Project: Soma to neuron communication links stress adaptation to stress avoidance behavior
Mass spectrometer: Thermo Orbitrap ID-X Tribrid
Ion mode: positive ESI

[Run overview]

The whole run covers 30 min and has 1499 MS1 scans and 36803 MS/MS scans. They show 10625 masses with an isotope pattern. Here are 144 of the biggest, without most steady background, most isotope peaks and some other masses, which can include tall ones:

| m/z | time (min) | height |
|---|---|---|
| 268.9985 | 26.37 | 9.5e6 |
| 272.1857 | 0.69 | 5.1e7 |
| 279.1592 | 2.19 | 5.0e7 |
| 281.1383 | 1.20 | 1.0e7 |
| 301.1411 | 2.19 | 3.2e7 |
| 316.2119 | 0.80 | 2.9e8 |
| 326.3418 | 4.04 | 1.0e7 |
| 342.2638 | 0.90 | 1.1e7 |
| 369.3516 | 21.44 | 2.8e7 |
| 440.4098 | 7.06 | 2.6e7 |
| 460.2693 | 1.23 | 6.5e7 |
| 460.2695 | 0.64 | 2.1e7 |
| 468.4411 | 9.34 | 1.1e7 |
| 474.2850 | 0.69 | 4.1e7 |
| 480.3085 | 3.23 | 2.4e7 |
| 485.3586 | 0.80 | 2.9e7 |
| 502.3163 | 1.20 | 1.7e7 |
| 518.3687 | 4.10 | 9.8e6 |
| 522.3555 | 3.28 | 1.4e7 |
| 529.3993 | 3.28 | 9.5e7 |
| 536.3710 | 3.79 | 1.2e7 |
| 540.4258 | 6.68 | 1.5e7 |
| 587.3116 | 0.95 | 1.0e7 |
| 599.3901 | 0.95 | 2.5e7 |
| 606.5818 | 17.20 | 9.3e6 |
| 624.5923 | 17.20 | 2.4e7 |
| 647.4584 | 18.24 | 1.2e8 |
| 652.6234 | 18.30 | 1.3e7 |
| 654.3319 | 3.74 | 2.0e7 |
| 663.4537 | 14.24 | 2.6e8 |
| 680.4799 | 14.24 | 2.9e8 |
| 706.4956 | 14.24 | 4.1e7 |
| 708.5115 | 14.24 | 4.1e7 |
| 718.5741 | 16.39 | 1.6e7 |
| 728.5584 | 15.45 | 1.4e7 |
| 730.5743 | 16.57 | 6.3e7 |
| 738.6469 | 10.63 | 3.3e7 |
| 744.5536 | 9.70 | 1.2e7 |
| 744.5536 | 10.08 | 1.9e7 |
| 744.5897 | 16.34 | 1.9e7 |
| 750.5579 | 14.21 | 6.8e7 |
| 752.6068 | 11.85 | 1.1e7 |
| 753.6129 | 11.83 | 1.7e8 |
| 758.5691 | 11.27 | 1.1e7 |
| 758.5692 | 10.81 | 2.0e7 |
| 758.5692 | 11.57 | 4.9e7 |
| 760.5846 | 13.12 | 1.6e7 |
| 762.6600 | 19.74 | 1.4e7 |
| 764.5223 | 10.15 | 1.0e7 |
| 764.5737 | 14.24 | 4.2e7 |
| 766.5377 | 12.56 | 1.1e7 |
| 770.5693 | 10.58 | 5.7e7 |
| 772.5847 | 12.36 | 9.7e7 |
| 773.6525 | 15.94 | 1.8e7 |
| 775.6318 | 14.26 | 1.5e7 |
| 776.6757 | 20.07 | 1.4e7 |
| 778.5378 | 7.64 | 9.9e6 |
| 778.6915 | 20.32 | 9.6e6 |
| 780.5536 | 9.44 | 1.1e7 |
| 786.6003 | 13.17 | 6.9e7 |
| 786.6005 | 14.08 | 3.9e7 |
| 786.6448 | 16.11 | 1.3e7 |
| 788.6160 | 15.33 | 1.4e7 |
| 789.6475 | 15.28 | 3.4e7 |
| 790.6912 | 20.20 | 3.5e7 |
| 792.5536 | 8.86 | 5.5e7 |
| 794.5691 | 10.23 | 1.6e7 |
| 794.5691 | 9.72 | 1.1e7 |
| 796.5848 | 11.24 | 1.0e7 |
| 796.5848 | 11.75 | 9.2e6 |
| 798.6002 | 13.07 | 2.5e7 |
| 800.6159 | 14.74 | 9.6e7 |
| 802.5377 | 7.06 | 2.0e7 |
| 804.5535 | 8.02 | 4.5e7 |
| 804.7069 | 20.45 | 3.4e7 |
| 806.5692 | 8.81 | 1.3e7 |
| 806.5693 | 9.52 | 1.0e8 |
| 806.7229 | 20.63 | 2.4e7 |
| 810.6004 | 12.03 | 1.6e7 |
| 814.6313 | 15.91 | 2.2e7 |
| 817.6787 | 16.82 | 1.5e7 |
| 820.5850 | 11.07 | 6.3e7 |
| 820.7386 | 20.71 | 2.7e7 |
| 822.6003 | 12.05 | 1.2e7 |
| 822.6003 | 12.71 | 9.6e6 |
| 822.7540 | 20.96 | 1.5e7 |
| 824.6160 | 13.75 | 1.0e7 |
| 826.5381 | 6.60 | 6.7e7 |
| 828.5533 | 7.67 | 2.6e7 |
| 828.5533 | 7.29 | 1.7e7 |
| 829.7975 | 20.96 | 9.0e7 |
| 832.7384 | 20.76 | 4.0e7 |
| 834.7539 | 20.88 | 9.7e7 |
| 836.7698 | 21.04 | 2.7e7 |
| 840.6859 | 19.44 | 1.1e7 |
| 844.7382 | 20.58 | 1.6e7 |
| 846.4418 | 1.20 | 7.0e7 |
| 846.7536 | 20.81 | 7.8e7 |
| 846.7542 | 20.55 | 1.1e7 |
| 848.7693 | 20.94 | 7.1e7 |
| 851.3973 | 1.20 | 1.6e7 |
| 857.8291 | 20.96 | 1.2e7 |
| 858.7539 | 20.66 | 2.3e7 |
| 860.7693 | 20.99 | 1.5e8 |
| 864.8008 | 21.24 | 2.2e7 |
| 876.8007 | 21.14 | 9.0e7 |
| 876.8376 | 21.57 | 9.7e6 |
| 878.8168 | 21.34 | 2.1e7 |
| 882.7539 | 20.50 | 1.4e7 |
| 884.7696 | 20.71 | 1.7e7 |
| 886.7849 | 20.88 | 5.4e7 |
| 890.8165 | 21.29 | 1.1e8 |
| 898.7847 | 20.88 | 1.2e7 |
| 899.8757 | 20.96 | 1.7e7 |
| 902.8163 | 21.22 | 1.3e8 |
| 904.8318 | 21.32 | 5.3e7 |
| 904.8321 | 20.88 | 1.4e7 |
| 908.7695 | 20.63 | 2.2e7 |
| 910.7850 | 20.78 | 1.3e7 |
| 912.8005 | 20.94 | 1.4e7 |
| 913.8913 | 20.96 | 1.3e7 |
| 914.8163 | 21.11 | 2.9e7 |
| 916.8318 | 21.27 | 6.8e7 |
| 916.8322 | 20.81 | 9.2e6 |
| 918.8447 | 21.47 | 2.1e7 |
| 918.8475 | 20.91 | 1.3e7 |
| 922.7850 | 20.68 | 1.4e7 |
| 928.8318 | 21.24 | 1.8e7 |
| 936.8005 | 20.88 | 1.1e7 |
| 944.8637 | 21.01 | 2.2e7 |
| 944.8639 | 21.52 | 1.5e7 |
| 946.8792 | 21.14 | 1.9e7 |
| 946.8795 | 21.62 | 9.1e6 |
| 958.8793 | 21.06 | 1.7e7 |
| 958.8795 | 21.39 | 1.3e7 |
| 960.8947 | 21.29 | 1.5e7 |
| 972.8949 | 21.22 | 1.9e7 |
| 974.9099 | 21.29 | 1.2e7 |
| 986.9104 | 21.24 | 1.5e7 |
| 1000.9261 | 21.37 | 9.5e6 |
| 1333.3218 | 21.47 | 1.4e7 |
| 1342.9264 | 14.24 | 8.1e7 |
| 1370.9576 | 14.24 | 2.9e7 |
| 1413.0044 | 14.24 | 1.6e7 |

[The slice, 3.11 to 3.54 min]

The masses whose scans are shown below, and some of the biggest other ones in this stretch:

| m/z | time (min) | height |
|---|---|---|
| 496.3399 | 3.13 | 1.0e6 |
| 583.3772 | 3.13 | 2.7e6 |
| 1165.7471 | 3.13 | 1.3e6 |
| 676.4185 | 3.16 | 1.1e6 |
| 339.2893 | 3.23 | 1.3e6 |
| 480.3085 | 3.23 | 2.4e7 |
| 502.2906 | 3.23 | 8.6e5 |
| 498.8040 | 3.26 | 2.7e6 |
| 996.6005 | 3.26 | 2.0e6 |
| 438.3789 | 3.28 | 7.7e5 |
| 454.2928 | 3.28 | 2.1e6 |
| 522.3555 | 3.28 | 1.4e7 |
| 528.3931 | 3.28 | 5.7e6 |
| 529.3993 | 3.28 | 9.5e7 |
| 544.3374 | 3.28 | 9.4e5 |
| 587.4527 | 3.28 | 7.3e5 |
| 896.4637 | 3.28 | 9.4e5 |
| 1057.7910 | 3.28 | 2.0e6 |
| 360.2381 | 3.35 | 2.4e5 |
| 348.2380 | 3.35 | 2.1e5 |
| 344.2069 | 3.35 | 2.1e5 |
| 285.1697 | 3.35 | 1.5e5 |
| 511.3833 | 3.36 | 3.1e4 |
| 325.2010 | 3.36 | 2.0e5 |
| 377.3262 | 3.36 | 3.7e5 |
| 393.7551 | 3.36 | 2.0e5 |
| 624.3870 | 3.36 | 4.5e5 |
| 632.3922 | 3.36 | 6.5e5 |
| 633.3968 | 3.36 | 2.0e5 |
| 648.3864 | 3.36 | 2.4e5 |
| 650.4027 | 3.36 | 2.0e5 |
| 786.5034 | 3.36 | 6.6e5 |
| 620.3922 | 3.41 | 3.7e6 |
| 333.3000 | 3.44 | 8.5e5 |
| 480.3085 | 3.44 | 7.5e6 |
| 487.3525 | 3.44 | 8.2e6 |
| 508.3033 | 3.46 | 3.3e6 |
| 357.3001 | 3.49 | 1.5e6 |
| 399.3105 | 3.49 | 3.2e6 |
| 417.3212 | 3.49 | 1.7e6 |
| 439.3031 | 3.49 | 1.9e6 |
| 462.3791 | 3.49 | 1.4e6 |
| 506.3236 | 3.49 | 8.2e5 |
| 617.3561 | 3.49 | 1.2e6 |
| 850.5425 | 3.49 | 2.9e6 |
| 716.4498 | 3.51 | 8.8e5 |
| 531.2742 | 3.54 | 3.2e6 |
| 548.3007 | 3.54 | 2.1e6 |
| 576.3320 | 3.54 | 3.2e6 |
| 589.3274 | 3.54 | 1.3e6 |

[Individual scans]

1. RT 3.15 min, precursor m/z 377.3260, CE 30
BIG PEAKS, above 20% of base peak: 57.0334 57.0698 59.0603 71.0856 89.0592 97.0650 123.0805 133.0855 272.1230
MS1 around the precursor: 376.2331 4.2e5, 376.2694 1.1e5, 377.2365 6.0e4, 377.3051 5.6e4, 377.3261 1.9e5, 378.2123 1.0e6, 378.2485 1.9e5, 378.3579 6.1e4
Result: Ion C21H45O5+, likely [M+H]+ of C21H44O5; structure open. Estimated probability 0.97. Class: Organooxygen compounds. The spectrum may be mixed.
Possible structures for C21H44O5 [M+H]+ (probability):
- 2-[2-[2-(2-tridecoxyethoxy)ethoxy]ethoxy]ethanol, CCCCCCCCCCCCCOCCOCCOCCOCCO (44%)
- other (56%)
Assigned peaks:
- 57.0334 = C3H5O+
- 57.0698 = C4H9+
- 71.0856 = C5H11+
- 97.0650 = C6H9O+
- 123.0805 = C8H11O+

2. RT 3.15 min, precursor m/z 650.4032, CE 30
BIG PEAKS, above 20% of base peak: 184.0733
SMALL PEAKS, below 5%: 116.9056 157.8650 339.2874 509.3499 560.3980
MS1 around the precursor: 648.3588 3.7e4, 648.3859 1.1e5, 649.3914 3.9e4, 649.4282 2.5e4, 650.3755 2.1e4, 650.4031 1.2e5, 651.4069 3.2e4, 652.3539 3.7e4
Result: Tentatively the lipid PC 24:2;O2 (C32H61NO10P, [M]+). Estimated probability 0.69.
Assigned peaks:
- 184.0733 = C5H15NO4P+

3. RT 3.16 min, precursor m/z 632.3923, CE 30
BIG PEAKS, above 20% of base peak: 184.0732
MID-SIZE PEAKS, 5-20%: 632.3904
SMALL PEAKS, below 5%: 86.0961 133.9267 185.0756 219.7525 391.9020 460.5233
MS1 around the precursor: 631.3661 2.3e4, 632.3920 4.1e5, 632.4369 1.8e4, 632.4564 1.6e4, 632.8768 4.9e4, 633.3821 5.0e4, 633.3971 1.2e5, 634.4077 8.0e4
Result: Tentatively the lipid PC 24:3;O (C32H58NO9P, [M+H]+). Estimated probability 0.84.
Assigned peaks:
- 184.0732 = C5H15NO4P+
- 632.3904 = precursor

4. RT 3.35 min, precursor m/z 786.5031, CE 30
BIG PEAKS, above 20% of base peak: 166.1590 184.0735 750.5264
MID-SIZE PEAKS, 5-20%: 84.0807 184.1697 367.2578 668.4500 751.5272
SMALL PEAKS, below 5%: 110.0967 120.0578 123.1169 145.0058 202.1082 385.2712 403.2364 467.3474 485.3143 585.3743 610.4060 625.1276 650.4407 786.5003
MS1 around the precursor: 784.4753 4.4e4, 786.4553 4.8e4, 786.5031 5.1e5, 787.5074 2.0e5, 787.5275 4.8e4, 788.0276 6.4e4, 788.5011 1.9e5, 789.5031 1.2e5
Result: Precursor loses HCl to 750.5264. Fragments with one fitting formula: 166.1590 C11H20N+, 84.0807 C5H10N+.

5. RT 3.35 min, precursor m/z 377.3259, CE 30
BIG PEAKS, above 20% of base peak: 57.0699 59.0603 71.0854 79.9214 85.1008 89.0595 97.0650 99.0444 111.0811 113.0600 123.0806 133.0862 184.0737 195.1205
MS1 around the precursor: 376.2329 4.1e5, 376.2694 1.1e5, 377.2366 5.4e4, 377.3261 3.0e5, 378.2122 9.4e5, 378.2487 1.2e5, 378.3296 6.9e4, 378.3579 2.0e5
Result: Ion C21H45O5+, likely [M+H]+ of C21H44O5; structure open. Estimated probability 0.95. Class: Organooxygen compounds.
Possible structures for C21H44O5 [M+H]+ (probability):
- 2-[2-[2-(2-tridecoxyethoxy)ethoxy]ethoxy]ethanol, CCCCCCCCCCCCCOCCOCCOCCOCCO (44%)
- other (56%)
Assigned peaks:
- 57.0699 = C4H9+
- 71.0854 = C5H11+
- 85.1008 = C6H13+
- 97.0650 = C6H9O+
- 99.0444 = C5H7O2+
- 111.0811 = C7H11O+
- 113.0600 = C6H9O2+
- 123.0806 = C8H11O+

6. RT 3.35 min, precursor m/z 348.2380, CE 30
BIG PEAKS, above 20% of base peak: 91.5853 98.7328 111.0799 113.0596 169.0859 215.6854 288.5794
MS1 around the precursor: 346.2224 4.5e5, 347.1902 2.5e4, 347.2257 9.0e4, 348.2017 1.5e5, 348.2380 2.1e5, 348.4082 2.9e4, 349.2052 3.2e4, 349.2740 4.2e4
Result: The ion is C17H34NO6+. Estimated probability 0.93.
Assigned peaks:
- 111.0799 = C7H11O+
- 113.0596 = C6H9O2+
- 169.0859 = C9H13O3+

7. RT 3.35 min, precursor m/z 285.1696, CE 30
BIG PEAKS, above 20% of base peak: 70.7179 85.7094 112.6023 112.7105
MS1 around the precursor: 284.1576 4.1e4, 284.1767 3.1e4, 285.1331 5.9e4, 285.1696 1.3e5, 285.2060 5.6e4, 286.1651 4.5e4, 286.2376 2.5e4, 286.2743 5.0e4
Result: Tentative composition C15H25O5+. A better scan would help confirm this. Much of the strong signal is not assigned to this ion.

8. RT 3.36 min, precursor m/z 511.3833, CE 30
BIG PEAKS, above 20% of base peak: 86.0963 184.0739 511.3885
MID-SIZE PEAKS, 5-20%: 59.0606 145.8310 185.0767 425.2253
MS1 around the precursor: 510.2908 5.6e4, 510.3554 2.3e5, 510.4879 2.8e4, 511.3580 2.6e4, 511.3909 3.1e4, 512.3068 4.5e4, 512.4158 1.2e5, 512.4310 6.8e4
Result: Fragments with one fitting formula: 86.0963 C5H12N+, 59.0606 C2H7N2+.

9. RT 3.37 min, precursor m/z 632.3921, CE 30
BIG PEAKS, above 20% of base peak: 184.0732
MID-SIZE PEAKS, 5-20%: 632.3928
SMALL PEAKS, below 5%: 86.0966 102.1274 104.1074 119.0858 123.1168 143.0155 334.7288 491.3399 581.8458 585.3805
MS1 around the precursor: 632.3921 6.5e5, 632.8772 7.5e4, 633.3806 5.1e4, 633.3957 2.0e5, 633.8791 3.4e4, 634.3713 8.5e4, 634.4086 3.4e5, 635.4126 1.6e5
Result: The ion is C32H59NO9P+. Estimated probability 0.91. Class: Glycerophospholipids. A better scan would help confirm this.
Assigned peaks:
- 184.0732 = C5H15NO4P+
- 632.3928 = precursor

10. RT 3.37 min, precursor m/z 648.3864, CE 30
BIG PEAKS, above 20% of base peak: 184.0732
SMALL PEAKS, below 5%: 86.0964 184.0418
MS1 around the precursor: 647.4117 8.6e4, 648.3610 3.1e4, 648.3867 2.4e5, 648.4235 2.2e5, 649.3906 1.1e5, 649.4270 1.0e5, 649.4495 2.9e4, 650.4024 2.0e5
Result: Tentative composition C32H59NO10P+. Estimated probability 0.89. Class: Glycerophospholipids. A better scan would help confirm this. The spectrum may be mixed.
Assigned peaks:
- 184.0732 = C5H15NO4P+

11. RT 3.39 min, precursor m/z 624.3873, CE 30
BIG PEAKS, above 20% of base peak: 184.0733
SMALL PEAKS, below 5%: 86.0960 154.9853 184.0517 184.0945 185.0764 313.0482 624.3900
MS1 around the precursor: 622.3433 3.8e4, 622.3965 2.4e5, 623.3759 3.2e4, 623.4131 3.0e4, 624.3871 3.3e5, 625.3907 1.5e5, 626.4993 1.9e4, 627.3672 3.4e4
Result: The ion is C30H59NO10P+. Estimated probability 0.99. Class: Glycerophospholipids.
Assigned peaks:
- 184.0733 = C5H15NO4P+
- 624.3900 = precursor

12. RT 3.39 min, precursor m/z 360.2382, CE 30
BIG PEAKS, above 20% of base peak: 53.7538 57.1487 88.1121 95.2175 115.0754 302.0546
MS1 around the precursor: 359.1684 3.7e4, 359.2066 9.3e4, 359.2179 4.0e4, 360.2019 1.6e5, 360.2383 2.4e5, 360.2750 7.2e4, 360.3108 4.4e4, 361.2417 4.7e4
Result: Tentative composition C18H34NO6+. Much of the strong signal is not assigned to this ion. The spectrum may be mixed.

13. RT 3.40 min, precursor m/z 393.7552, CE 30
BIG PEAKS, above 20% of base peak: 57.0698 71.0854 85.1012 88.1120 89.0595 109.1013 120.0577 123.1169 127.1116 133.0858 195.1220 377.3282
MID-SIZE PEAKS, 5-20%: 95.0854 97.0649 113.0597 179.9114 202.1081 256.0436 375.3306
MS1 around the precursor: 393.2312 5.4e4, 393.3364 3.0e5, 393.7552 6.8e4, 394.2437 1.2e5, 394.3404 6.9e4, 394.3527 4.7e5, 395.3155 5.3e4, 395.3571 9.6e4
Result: Fragments with one fitting formula: 133.0858 C6H13O3+, 127.1116 C8H15O+, 123.1169 C9H15+, 113.0597 C6H9O2+, 109.1013 C8H13+, 97.0649 C6H9O+, 95.0854 C7H11+, 89.0595 C4H9O2+, 88.1120 C5H14N+, 85.1012 C6H13+, 71.0854 C5H11+, 57.0698 C4H9+. The spectrum may be mixed.

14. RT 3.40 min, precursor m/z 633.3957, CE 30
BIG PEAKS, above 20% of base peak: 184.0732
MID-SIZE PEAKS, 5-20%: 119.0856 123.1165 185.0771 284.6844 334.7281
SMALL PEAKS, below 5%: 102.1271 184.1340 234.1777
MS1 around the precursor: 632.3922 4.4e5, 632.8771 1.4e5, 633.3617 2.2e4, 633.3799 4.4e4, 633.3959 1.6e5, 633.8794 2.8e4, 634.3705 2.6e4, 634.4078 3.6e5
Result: The ion is C32H59NO9P+. Estimated probability 0.91. Class: Glycerophospholipids. What was isolated is the M+1 isotope of that ion. The spectrum may be mixed.

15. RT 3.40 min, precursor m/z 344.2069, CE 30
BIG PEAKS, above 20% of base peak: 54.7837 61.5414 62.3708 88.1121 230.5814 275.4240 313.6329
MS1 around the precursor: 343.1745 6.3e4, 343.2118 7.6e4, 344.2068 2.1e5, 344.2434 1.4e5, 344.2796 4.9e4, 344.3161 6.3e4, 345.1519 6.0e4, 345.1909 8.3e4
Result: Tentative composition C17H30NO6+. This ion alone may not settle the call. Much of the strong signal is not assigned to this ion. The spectrum may be mixed.

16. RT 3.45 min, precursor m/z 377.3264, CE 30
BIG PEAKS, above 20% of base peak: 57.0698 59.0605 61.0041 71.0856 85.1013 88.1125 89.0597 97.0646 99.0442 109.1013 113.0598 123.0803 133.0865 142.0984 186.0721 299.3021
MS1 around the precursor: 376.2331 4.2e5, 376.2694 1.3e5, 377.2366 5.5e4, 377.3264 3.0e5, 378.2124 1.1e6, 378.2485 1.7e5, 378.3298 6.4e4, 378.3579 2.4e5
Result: Ion C21H45O5+, likely [M+H]+ of C21H44O5; structure open. A better scan would help confirm this. Estimated probability 0.73.
Possible structures for C21H44O5 [M+H]+ (probability):
- 2-[2-[2-(2-tridecoxyethoxy)ethoxy]ethoxy]ethanol, CCCCCCCCCCCCCOCCOCCOCCOCCO (35%)
- other (65%)
Assigned peaks:
- 57.0698 = C4H9+
- 71.0856 = C5H11+
- 85.1013 = C6H13+
- 97.0646 = C6H9O+
- 99.0442 = C5H7O2+
- 109.1013 = C8H13+
- 113.0598 = C6H9O2+
- 123.0803 = C8H11O+

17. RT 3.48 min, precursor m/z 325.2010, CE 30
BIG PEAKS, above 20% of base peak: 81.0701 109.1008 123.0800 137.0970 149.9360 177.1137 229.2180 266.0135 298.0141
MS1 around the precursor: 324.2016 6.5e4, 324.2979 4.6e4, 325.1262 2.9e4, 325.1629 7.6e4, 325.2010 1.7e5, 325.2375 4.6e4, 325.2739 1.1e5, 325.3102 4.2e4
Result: The ion is C18H29O5+. A better scan would help confirm this. The spectrum may be mixed.

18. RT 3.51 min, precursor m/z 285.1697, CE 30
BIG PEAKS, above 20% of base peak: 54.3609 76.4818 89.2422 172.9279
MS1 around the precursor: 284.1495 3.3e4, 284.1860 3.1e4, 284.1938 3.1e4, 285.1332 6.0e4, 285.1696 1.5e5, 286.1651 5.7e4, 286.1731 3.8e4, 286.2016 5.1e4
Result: Tentative composition C15H25O5+. A better scan would help confirm this. Much of the strong signal is not assigned to this ion.

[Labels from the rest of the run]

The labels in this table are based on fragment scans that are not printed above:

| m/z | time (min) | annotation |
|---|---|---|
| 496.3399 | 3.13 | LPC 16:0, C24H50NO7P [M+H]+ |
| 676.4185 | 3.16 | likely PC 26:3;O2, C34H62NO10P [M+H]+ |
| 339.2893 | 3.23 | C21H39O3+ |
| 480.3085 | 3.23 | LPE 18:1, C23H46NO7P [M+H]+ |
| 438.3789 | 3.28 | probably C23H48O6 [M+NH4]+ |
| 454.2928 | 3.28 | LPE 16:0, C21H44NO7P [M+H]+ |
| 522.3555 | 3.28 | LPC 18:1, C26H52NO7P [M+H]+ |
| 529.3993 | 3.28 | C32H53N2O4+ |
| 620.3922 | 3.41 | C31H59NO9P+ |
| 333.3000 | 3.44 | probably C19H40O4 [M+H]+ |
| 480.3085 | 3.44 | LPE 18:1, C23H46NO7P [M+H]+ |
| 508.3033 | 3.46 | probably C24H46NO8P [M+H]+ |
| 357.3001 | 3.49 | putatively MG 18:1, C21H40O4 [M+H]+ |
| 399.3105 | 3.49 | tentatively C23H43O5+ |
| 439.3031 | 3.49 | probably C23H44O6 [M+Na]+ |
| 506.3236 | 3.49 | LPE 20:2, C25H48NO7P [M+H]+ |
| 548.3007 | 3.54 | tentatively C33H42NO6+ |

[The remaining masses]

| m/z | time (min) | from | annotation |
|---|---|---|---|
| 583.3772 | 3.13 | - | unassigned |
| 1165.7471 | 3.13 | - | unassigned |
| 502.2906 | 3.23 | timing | probably [M+Na]+ of the molecule that gives 480.3085 (LPE 18:1) |
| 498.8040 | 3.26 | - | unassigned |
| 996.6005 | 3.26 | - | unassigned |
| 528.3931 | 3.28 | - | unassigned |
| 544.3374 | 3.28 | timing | probably [M+Na]+ of the molecule that gives 522.3555 (LPC 18:1) |
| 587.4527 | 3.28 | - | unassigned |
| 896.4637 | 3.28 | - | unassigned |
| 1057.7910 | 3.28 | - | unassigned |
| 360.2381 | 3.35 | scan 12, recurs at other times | tentatively C18H34NO6+ (the spectrum may be mixed) (perhaps background, or a peak's tail) |
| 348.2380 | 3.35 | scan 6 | C17H34NO6+ |
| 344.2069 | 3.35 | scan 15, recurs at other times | tentatively C17H30NO6+ (the spectrum may be mixed) (perhaps background, or a peak's tail) |
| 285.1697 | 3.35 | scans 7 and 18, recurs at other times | tentatively C15H25O5+ (the spectrum may be mixed) (perhaps background, or a peak's tail) |
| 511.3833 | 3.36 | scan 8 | unassigned |
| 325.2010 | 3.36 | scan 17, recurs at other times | probably C18H29O5+ (the spectrum may be mixed) (perhaps background, or a peak's tail) |
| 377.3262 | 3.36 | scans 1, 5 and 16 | probably C21H44O5 [M+H]+ (the spectrum may be mixed) |
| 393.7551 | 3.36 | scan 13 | unassigned |
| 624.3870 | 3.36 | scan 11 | C30H59NO10P+ |
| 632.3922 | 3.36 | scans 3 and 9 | tentatively PC 24:3;O, C32H58NO9P [M+H]+ |
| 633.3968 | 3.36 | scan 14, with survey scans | probably an isotope peak of 632.3922 |
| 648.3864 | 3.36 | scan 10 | tentatively C32H59NO10P+ (the spectrum may be mixed) |
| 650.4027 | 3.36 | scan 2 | tentatively PC 24:2;O2, C32H61NO10P [M]+ |
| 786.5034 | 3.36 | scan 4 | unassigned |
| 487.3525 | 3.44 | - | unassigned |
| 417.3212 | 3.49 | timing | probably [M+H]+ of the molecule that gives 439.3031 (C23H44O6) |
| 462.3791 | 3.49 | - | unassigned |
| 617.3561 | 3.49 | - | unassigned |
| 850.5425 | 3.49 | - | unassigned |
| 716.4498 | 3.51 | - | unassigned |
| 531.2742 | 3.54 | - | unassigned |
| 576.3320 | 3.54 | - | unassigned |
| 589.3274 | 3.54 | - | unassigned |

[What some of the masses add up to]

- At 3.23 min, 2 masses probably come from one molecule, LPE 18:1 (C23H46NO7P): 480.3085 [M+H]+ and 502.2906 [M+Na]+.
- At 3.28 min, 2 masses probably come from one molecule, LPC 18:1 (C26H52NO7P): 522.3555 [M+H]+ and 544.3374 [M+Na]+.
- At 3.49 min, 2 masses probably come from one molecule, C23H44O6: 439.3031 [M+Na]+ and 417.3212 [M+H]+.